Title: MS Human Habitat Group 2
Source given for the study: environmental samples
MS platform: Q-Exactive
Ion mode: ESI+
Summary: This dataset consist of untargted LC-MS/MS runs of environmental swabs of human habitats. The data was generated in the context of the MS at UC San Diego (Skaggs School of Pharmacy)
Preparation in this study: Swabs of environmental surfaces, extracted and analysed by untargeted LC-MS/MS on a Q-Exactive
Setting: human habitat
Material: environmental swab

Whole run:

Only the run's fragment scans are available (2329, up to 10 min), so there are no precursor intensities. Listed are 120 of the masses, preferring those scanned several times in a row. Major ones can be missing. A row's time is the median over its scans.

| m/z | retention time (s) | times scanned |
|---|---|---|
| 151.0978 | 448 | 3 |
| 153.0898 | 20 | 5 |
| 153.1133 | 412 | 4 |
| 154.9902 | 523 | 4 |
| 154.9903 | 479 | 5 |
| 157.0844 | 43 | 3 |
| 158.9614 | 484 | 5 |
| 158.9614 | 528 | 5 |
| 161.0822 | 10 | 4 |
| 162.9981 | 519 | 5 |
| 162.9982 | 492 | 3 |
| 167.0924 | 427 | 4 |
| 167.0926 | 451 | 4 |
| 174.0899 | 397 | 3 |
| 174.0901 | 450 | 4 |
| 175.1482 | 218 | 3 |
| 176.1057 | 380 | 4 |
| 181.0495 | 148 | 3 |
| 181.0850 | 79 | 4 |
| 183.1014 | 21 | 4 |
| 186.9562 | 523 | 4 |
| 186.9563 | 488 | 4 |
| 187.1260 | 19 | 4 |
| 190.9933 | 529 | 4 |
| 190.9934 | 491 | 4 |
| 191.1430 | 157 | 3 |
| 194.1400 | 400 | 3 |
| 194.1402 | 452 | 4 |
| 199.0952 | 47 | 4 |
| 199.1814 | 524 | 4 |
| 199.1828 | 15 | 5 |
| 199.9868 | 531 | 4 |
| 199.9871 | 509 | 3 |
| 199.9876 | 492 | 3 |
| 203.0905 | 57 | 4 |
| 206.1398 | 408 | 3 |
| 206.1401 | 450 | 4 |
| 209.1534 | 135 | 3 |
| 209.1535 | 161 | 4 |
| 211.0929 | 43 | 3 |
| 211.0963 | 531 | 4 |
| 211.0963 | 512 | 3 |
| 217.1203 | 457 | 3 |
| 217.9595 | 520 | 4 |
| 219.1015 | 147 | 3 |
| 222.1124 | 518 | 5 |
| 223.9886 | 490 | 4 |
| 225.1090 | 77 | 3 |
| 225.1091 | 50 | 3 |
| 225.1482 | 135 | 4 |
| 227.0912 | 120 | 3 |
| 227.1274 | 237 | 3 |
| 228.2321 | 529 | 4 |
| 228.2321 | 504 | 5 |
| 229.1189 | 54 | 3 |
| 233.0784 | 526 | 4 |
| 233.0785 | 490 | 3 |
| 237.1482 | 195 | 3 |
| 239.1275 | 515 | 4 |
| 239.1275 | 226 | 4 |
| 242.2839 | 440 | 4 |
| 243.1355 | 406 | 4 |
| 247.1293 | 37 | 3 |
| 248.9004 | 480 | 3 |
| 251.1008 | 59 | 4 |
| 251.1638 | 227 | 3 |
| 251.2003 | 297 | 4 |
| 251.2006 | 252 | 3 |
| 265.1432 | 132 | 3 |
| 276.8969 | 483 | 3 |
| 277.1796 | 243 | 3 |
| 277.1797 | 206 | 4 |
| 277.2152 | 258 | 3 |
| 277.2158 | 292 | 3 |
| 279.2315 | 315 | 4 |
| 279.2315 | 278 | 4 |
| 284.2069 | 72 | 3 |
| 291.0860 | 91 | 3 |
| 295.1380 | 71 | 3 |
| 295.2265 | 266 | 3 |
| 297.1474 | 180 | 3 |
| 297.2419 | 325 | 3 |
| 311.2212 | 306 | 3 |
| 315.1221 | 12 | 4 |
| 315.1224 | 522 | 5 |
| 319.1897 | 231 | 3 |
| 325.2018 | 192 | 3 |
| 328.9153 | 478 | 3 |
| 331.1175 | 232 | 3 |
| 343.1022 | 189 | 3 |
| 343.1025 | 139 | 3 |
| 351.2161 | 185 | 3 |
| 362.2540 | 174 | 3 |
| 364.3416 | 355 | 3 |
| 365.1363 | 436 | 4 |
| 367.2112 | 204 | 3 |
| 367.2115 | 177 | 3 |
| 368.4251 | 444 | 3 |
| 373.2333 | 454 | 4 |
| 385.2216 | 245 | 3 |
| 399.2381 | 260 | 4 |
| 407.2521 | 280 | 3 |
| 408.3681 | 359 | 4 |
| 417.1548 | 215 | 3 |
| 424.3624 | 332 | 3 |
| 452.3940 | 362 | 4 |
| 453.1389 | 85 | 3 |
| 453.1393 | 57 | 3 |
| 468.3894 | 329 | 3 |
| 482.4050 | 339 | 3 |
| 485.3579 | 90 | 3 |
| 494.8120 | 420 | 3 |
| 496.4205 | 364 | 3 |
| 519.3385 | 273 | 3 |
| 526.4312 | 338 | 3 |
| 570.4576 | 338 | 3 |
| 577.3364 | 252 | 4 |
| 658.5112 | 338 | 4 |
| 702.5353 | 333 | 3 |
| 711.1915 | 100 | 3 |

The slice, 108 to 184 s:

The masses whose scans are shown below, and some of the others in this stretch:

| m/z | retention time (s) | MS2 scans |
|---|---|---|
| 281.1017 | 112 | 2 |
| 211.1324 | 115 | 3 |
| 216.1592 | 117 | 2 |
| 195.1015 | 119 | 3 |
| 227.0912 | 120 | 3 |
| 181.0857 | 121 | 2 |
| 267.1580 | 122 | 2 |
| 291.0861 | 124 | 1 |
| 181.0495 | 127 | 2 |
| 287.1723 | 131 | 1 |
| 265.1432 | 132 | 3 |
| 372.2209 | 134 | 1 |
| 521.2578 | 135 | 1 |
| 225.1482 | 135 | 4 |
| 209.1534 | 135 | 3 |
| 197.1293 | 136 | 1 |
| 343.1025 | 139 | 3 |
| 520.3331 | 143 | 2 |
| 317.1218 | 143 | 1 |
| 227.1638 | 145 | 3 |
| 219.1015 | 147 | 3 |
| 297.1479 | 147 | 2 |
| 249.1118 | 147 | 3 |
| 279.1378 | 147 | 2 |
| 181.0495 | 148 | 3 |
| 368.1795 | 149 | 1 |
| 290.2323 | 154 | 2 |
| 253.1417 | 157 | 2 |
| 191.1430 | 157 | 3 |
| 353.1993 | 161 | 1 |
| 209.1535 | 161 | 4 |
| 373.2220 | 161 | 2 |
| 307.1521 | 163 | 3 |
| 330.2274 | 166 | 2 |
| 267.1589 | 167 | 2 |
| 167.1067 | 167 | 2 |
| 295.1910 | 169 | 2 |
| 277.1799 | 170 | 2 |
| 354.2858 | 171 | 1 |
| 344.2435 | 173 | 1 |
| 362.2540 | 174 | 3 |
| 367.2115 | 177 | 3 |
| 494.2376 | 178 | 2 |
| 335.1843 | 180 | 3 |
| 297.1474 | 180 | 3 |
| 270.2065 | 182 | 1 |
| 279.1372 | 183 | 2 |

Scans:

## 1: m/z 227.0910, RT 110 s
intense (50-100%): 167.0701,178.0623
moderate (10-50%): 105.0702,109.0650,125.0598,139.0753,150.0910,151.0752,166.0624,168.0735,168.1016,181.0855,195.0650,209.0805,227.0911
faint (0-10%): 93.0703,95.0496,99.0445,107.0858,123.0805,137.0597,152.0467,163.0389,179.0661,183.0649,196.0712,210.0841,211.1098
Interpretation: Ion formula C11H15O5+; adduct and structure open.
Fragment ions:
  93.0703 = C7H9+ (C4H6O5 lost)
  95.0496 = C6H7O+ (C5H8O4 lost)
  99.0445 = C5H7O2+ (C6H8O3 lost)
  105.0702 = C8H9+ (C3H6O5 lost)
  107.0858 = C8H11+ (C3H4O5 lost)
  109.0650 = C7H9O+ (C4H6O4 lost)
  125.0598 = C7H9O2+ (C4H6O3 lost)
  137.0597 = C8H9O2+ (C3H6O3 lost)
  139.0753 = C8H11O2+ (C3H4O3 lost)
  151.0752 = C9H11O2+ (C2H4O3 lost)
  163.0389 = C9H7O3+
  166.0624 = C9H10O3+•
  167.0701 = C9H11O3+ (C2H4O2 lost)
  178.0623 = C10H10O3+•
  181.0855 = C10H13O3+ (CH2O2 lost)
  183.0649 = C9H11O4+ (C2H4O lost)
  195.0650 = C10H11O4+ (CH4O lost)
  209.0805 = C11H13O4+ (H2O lost)
  227.0911 = C11H15O5+ (precursor)

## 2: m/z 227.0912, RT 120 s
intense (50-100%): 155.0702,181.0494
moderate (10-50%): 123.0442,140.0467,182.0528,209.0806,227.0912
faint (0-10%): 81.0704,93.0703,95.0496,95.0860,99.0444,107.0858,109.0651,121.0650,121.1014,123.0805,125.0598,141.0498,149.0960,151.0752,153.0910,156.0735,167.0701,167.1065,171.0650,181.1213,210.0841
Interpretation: Ion C11H15O5+, likely [M+H]+ of C11H14O5; structure open.
Fragment ions:
  95.0496 = C6H7O+ (C5H8O4 lost)
  95.0860 = C7H11+ (C4H4O5 lost)
  99.0444 = C5H7O2+ (C6H8O3 lost)
  109.0651 = C7H9O+ (C4H6O4 lost)
  123.0442 = C7H7O2+ (C4H8O3 lost)
  125.0598 = C7H9O2+ (C4H6O3 lost)
  140.0467 = C7H8O3+•
  155.0702 = C8H11O3+ (C3H4O2 lost)
  167.0701 = C9H11O3+ (C2H4O2 lost)
  181.0494 = C9H9O4+ (C2H6O lost)
  209.0806 = C11H13O4+ (H2O lost)
  227.0912 = C11H15O5+ (precursor)
Candidates for C11H14O5 [M+H]+, with the chance of each:
  COc1cc(C(=O)CCO)cc(OC)c1O: 0.40
  none of these: 0.60

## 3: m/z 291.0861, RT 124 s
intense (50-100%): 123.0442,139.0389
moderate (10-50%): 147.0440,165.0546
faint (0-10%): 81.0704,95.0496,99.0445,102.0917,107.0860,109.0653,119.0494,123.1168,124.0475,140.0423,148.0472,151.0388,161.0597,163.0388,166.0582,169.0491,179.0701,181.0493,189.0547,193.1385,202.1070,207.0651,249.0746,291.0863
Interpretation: C15H14O6, seen as [M+H]+. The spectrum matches epicatechin, Oc1cc(O)c2c(c1)OC(c1ccc(O)c(O)c1)C(O)C2 (MSI level 2). Alternative with the same formula: 3`,4,4`,5,7-Pentahydroxyflavan (Oc1cc(O)c2c(c1)OC(c1ccc(O)c(O)c1)CC2O).
Fragment ions:
  95.0496 = C6H7O+ (C9H8O5 lost)
  119.0494 = C8H7O+ (C7H8O5 lost)
  123.0442 = C7H7O2+ (C8H8O4 lost)
  139.0389 = C7H7O3+ (C8H8O3 lost)
  147.0440 = C9H7O2+ (C6H8O4 lost)
  151.0388 = C8H7O3+ (C7H8O3 lost)
  161.0597 = C10H9O2+ (C5H6O4 lost)
  163.0388 = C9H7O3+ (C6H8O3 lost)
  165.0546 = C9H9O3+ (C6H6O3 lost)
  169.0491 = C8H9O4+ (C7H6O2 lost)
  179.0701 = C10H11O3+ (C5H4O3 lost)
  181.0493 = C9H9O4+ (C6H6O2 lost)
  189.0547 = C11H9O3+ (C4H6O3 lost)
  207.0651 = C11H11O4+ (C4H4O2 lost)
  291.0863 = C15H15O6+ (precursor)

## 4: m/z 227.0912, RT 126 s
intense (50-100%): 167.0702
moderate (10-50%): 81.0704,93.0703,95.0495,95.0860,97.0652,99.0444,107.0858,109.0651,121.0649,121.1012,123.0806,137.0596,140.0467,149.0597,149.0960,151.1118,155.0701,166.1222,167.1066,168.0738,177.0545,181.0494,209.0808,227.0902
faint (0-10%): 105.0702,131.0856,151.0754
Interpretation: Ion C11H15O5+, likely [M+H]+ of C11H14O5; structure open.
Fragment ions:
  81.0704 = C6H9+ (C5H6O5 lost)
  93.0703 = C7H9+ (C4H6O5 lost)
  95.0495 = C6H7O+ (C5H8O4 lost)
  95.0860 = C7H11+ (C4H4O5 lost)
  97.0652 = C6H9O+ (C5H6O4 lost)
  99.0444 = C5H7O2+ (C6H8O3 lost)
  105.0702 = C8H9+ (C3H6O5 lost)
  107.0858 = C8H11+ (C3H4O5 lost)
  109.0651 = C7H9O+ (C4H6O4 lost)
  121.0649 = C8H9O+ (C3H6O4 lost)
  121.1012 = C9H13+ (C2H2O5 lost)
  131.0856 = C10H11+ (CH4O5 lost)
  137.0596 = C8H9O2+ (C3H6O3 lost)
  140.0467 = C7H8O3+•
  149.0597 = C9H9O2+ (C2H6O3 lost)
  149.0960 = C10H13O+ (CH2O4 lost)
  151.0754 = C9H11O2+ (C2H4O3 lost)
  155.0701 = C8H11O3+ (C3H4O2 lost)
  167.0702 = C9H11O3+ (C2H4O2 lost)
  177.0545 = C10H9O3+
  181.0494 = C9H9O4+ (C2H6O lost)
  209.0808 = C11H13O4+ (H2O lost)
  227.0902 = C11H15O5+ (precursor)

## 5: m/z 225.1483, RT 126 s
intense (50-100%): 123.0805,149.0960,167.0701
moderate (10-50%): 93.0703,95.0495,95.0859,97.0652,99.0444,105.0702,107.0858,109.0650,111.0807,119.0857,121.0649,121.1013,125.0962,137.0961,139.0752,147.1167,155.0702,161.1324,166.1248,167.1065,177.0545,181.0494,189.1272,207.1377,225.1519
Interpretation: Ion formula C13H21O3+; adduct and structure open.
Fragment ions:
  93.0703 = C7H9+ (C6H12O3 lost)
  95.0495 = C6H7O+ (C7H14O2 lost)
  95.0859 = C7H11+ (C6H10O3 lost)
  97.0652 = C6H9O+ (C7H12O2 lost)
  99.0444 = C5H7O2+ (C8H14O lost)
  105.0702 = C8H9+ (C5H12O3 lost)
  107.0858 = C8H11+ (C5H10O3 lost)
  109.0650 = C7H9O+ (C6H12O2 lost)
  111.0807 = C7H11O+ (C6H10O2 lost)
  119.0857 = C9H11+ (C4H10O3 lost)
  121.0649 = C8H9O+ (C5H12O2 lost)
  121.1013 = C9H13+ (C4H8O3 lost)
  137.0961 = C9H13O+ (C4H8O2 lost)
  139.0752 = C8H11O2+ (C5H10O lost)
  147.1167 = C11H15+ (C2H6O3 lost)
  149.0960 = C10H13O+ (C3H8O2 lost)
  155.0702 = C8H11O3+ (C5H10 lost)
  161.1324 = C12H17+ (CH2O2 + H2O lost)
  167.0701 = C9H11O3+ (C4H10 lost)
  167.1065 = C10H15O2+ (C3H6O lost)
  189.1272 = C13H17O+ (2 H2O lost)
  207.1377 = C13H19O2+ (H2O lost)

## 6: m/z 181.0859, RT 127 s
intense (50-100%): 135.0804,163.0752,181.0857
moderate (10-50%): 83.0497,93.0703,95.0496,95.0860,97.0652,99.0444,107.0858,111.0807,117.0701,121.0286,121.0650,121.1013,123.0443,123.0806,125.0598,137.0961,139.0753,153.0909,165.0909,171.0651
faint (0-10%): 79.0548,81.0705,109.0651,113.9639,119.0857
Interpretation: Ion formula C10H13O3+; adduct and structure open.
Fragment ions:
  79.0548 = C6H7+ (C4H6O3 lost)
  81.0705 = C6H9+ (C4H4O3 lost)
  83.0497 = C5H7O+ (C5H6O2 lost)
  93.0703 = C7H9+ (C3H4O3 lost)
  95.0496 = C6H7O+ (C4H6O2 lost)
  95.0860 = C7H11+ (C3H2O3 lost)
  97.0652 = C6H9O+ (C4H4O2 lost)
  99.0444 = C5H7O2+ (C5H6O lost)
  107.0858 = C8H11+ (C2H2O3 lost)
  109.0651 = C7H9O+ (C3H4O2 lost)
  111.0807 = C7H11O+ (C3H2O2 lost)
  117.0701 = C9H9+ (CH2O2 + H2O lost)
  119.0857 = C9H11+ (CH2O3 lost)
  121.0286 = C7H5O2+ (C3H8O lost)
  121.0650 = C8H9O+ (C2H4O2 lost)
  123.0443 = C7H7O2+ (C3H6O lost)
  125.0598 = C7H9O2+ (C3H4O lost)
  137.0961 = C9H13O+ (CO2 lost)
  139.0753 = C8H11O2+ (C2H2O lost)
  153.0909 = C9H13O2+ (CO lost)
  163.0752 = C10H11O2+ (H2O lost)
  181.0857 = C10H13O3+ (precursor)

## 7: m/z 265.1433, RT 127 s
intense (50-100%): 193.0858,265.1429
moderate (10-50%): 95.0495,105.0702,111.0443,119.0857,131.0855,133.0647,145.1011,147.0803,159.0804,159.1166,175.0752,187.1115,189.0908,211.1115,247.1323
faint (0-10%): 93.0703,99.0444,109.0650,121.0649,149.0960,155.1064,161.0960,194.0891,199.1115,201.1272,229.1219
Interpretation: Ion formula C15H21O4+; adduct and structure open. Possibly formed in the source.
Fragment ions:
  93.0703 = C7H9+ (C8H12O4 lost)
  95.0495 = C6H7O+ (C9H14O3 lost)
  99.0444 = C5H7O2+ (C10H14O2 lost)
  105.0702 = C8H9+ (C7H12O4 lost)
  109.0650 = C7H9O+ (C8H12O3 lost)
  111.0443 = C6H7O2+ (C9H14O2 lost)
  119.0857 = C9H11+ (C6H10O4 lost)
  121.0649 = C8H9O+ (C7H12O3 lost)
  131.0855 = C10H11+ (C5H10O4 lost)
  133.0647 = C9H9O+ (C6H12O3 lost)
  145.1011 = C11H13+ (C4H8O4 lost)
  147.0803 = C10H11O+ (C5H10O3 lost)
  149.0960 = C10H13O+ (C5H8O3 lost)
  155.1064 = C9H15O2+ (C6H6O2 lost)
  159.0804 = C11H11O+ (C4H10O3 lost)
  159.1166 = C12H15+ (C3H6O4 lost)
  161.0960 = C11H13O+ (C4H8O3 lost)
  175.0752 = C11H11O2+ (C4H10O2 lost)
  187.1115 = C13H15O+ (C2H6O3 lost)
  189.0908 = C12H13O2+ (C3H8O2 lost)
  193.0858 = C11H13O3+ (C4H8O lost)
  199.1115 = C14H15O+
  201.1272 = C14H17O+ (CH2O2 + H2O lost)
  211.1115 = C15H15O+ (3 H2O lost)
  229.1219 = C15H17O2+ (2 H2O lost)
  247.1323 = C15H19O3+ (H2O lost)
  265.1429 = C15H21O4+ (precursor)

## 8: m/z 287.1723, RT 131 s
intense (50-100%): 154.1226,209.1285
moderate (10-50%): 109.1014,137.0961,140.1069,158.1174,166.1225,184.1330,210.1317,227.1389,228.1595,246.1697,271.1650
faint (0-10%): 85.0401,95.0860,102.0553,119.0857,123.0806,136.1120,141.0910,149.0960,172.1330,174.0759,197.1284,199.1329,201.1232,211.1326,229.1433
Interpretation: By mass alone: 166.1225 C10H16NO+, 158.1174 C8H16NO2+, 154.1226 C9H16NO+, 149.0960 C10H13O+, 140.1069 C8H14NO+, 137.0961 C9H13O+, 119.0857 C9H11+, 109.1014 C8H13+, 95.0860 C7H11+, 85.0401 C3H5N2O+.

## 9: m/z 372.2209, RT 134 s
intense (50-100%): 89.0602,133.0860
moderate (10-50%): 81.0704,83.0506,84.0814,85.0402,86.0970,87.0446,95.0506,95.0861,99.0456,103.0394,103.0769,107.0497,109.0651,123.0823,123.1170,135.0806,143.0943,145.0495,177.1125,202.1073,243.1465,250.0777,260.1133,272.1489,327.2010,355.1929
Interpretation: Ion formula probably C15H34NO9+.
Fragment ions:
  81.0704 = C6H9+
  87.0446 = C4H7O2+
  89.0602 = C4H9O2+
  95.0861 = C7H11+
  103.0394 = C4H7O3+
  107.0497 = C7H7O+
  109.0651 = C7H9O+
  123.1170 = C9H15+
  133.0860 = C6H13O3+
  145.0495 = C6H9O4+
  177.1125 = C8H17O4+ (C7H17NO5 lost)
  202.1073 = C9H16NO4+
  272.1489 = C13H22NO5+
  327.2010 = C14H31O8+ (CH3NO lost)

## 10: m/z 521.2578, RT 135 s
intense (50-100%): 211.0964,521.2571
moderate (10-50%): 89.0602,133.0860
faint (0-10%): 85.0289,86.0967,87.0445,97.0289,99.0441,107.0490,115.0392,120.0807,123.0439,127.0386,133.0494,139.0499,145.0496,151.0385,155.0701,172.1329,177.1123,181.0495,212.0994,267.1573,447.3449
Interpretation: By mass alone: 133.0860 C6H13O3+, 89.0602 C4H9O2+.

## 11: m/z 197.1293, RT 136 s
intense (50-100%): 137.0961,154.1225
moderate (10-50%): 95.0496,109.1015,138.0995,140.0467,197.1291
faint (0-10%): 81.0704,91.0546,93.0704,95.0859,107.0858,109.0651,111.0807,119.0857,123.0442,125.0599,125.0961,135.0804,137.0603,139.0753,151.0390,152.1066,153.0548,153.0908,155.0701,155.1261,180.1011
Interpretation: Ion C10H17N2O2+, likely [M+H]+ of C10H16N2O2; structure open.
Fragment ions:
  81.0704 = C6H9+ (C4H8N2O2 lost)
  91.0546 = C7H7+ (C3H10N2O2 lost)
  93.0704 = C7H9+ (C3H8N2O2 lost)
  95.0496 = C6H7O+ (C4H10N2O lost)
  95.0859 = C7H11+ (C3H6N2O2 lost)
  107.0858 = C8H11+ (C2H6N2O2 lost)
  109.0651 = C7H9O+ (C3H8N2O lost)
  109.1015 = C8H13+ (C2H4N2O2 lost)
  119.0857 = C9H11+ (CH6N2O2 lost)
  123.0442 = C7H7O2+ (C3H10N2 lost)
  125.0599 = C7H9O2+ (C3H8N2 lost)
  137.0961 = C9H13O+ (CH4N2O lost)
  153.0908 = C9H13O2+ (CH4N2 lost)
  154.1225 = C9H16NO+ (HNCO lost)
  197.1291 = C10H17N2O2+ (precursor)

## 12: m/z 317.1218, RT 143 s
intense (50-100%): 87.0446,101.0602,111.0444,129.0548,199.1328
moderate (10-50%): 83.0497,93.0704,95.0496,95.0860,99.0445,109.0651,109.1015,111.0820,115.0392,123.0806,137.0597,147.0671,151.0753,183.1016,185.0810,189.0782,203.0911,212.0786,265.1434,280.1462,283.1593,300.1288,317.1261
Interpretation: Ion formula probably C14H21O8+.
Fragment ions:
  83.0497 = C5H7O+
  87.0446 = C4H7O2+
  93.0704 = C7H9+
  95.0496 = C6H7O+
  95.0860 = C7H11+
  99.0445 = C5H7O2+
  101.0602 = C5H9O2+
  109.0651 = C7H9O+
  109.1015 = C8H13+
  111.0444 = C6H7O2+
  115.0392 = C5H7O3+
  129.0548 = C6H9O3+ (C8H12O5 lost)
  137.0597 = C8H9O2+ (C6H12O6 lost)
  151.0753 = C9H11O2+ (C5H10O6 lost)
  183.1016 = C10H15O3+ (C4H6O5 lost)
  185.0810 = C9H13O4+ (C5H8O4 lost)
  199.1328 = C11H19O3+ (C3H2O5 lost)
  203.0911 = C9H15O5+ (C5H6O3 lost)
  317.1261 = C14H21O8+ (precursor)

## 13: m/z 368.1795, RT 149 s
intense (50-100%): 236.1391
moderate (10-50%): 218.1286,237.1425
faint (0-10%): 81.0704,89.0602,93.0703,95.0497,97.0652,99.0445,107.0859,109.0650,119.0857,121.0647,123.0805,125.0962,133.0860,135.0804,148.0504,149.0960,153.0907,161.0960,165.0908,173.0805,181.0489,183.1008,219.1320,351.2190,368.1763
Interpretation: Ion C17H26N3O6+, likely [M+H]+ of C17H25N3O6; structure open. Likely class: Pyrimidine nucleosides.
Fragment ions:
  109.0650 = C7H9O+
  148.0504 = C7H6N3O+
  218.1286 = C12H16N3O+ (C5H10O5 lost)
  236.1391 = C12H18N3O2+ (C5H8O4 lost)
Candidates for C17H25N3O6 [M+H]+, with the chance of each:
  CCCCCC(O)c1cnc2ccn(C3OC(CO)C(O)C3O)c(=O)n12 (in silico): 0.15
  none of these: 0.85

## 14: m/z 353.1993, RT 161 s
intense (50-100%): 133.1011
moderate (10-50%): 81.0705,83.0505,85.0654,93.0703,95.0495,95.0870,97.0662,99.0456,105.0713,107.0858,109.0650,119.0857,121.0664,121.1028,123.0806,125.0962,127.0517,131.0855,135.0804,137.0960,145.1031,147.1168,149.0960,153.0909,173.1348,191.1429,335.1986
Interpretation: By mass alone: 149.0960 C10H13O+, 147.1168 C11H15+, 137.0960 C9H13O+, 133.1011 C10H13+, 131.0855 C10H11+, 119.0857 C9H11+, 109.0650 C7H9O+, 107.0858 C8H11+, 95.0495 C6H7O+, 93.0703 C7H9+, 85.0654 C5H9O+, 81.0705 C6H9+.

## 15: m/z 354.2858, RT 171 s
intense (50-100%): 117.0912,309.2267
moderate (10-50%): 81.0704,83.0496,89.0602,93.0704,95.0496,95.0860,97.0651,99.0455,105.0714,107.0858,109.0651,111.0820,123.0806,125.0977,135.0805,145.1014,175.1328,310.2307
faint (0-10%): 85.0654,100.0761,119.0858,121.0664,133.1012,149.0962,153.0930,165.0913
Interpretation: Ion C17H40NO6+, likely [M+NH4]+ of C17H36O6; structure open.
Fragment ions:
  81.0704 = C6H9+
  83.0496 = C5H7O+
  85.0654 = C5H9O+
  89.0602 = C4H9O2+
  93.0704 = C7H9+
  95.0496 = C6H7O+
  95.0860 = C7H11+
  97.0651 = C6H9O+
  107.0858 = C8H11+
  109.0651 = C7H9O+
  117.0912 = C6H13O2+
  119.0858 = C9H11+
  133.1012 = C10H13+
  145.1014 = C11H13+
  149.0962 = C10H13O+
  165.0913 = C10H13O2+
  175.1328 = C9H19O3+
  309.2267 = C15H33O6+ (C2H7N lost)
Candidates for C17H36O6 [M+NH4]+, with the chance of each:
  CCOCC(C)OCC(C)OCC(C)OCC(C)OCC(C)O: 0.17
  CCOC(C)COC(C)COC(C)COC(C)COC(C)CO: 0.05
  none of these: 0.78

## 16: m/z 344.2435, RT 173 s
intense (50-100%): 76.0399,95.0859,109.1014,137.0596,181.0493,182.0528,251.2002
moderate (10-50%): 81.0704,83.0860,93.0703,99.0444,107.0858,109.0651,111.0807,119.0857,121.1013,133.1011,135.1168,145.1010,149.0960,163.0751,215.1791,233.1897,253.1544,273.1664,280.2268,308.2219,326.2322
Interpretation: Ion formula probably C18H34NO5+.
Fragment ions:
  76.0399 = C2H6NO2+
  81.0704 = C6H9+
  83.0860 = C6H11+
  93.0703 = C7H9+
  95.0859 = C7H11+
  99.0444 = C5H7O2+
  107.0858 = C8H11+
  109.0651 = C7H9O+
  109.1014 = C8H13+
  111.0807 = C7H11O+
  119.0857 = C9H11+
  121.1013 = C9H13+
  133.1011 = C10H13+
  135.1168 = C10H15+
  137.0596 = C8H9O2+
  145.1010 = C11H13+
  149.0960 = C10H13O+
  163.0751 = C10H11O2+
  181.0493 = C9H9O4+
  215.1791 = C16H23+
  233.1897 = C16H25O+
  251.2002 = C16H27O2+ (C2H7NO3 lost)
  280.2268 = C17H30NO2+ (CH2O2 + H2O lost)
  308.2219 = C18H30NO3+ (2 H2O lost)
  326.2322 = C18H32NO4+ (H2O lost)
Candidates for C18H33NO5 [M+H]+, with the chance of each:
  O=C(O)CNC(=O)CCCCCCCCC(=O)CCCCCCO (in silico): 0.13
  none of these: 0.87

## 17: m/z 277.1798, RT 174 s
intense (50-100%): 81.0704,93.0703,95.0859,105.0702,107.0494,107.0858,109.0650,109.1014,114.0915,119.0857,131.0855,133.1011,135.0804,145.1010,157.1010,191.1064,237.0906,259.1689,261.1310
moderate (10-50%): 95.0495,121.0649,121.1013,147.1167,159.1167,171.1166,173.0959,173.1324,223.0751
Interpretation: Precursor loses H2O to 259.1689. By mass alone: 173.1324 C13H17+, 171.1166 C13H15+, 159.1167 C12H15+, 157.1010 C12H13+, 147.1167 C11H15+, 145.1010 C11H13+, 133.1011 C10H13+, 131.0855 C10H11+, 121.1013 C9H13+, 121.0649 C8H9O+, 119.0857 C9H11+, 114.0915 C6H12NO+, 109.1014 C8H13+, 109.0650 C7H9O+, 107.0858 C8H11+, 107.0494 C7H7O+, 105.0702 C8H9+, 95.0859 C7H11+, 95.0495 C6H7O+, 93.0703 C7H9+, 81.0704 C6H9+.

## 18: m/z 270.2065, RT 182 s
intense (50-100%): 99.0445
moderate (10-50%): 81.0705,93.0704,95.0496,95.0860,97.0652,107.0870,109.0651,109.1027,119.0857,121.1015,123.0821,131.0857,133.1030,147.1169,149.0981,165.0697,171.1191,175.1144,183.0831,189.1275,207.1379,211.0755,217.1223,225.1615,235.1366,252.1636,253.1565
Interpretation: Ion formula probably C15H28NO3+.

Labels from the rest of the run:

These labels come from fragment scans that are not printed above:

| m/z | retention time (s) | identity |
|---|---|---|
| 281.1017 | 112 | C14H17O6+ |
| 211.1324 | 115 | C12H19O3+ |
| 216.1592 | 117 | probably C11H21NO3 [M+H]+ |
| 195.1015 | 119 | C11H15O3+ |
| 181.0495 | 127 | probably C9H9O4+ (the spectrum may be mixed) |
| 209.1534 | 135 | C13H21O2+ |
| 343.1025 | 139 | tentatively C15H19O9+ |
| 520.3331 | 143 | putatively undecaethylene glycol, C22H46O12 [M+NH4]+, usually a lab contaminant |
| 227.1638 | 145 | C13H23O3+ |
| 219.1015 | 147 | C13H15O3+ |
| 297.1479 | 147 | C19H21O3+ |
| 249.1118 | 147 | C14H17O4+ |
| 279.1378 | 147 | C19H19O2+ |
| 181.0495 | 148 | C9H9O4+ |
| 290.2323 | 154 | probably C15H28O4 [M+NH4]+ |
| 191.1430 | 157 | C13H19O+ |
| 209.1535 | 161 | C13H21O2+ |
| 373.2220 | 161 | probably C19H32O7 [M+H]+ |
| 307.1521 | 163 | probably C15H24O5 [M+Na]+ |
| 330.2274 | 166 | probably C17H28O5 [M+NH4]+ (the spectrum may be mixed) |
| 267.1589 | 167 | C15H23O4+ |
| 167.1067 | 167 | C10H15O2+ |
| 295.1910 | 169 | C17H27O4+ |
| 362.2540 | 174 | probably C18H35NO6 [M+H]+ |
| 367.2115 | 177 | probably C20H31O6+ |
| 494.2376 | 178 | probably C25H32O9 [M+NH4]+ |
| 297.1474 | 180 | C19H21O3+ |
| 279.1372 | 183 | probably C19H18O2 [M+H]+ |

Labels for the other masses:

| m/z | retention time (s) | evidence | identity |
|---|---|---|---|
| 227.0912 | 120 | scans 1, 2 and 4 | probably C11H14O5 [M+H]+ |
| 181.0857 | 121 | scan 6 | C10H13O3+ |
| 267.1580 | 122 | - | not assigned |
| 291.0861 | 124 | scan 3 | putatively epicatechin or an isomer, C15H14O6 [M+H]+ |
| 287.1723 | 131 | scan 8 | not assigned |
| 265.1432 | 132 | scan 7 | C15H21O4+ |
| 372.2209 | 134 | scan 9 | tentatively C15H34NO9+ |
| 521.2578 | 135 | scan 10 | not assigned |
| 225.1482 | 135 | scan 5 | C13H21O3+ |
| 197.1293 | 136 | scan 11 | probably C10H16N2O2 [M+H]+ |
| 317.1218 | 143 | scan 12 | tentatively C14H21O8+ |
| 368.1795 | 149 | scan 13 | probably C17H25N3O6 [M+H]+ |
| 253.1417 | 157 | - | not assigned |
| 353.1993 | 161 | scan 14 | not assigned |
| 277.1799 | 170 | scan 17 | not assigned |
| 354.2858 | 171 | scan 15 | probably C17H36O6 [M+NH4]+ |
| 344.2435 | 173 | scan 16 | tentatively C18H34NO5+ |
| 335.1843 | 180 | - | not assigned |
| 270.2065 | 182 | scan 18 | tentatively C15H28NO3+ |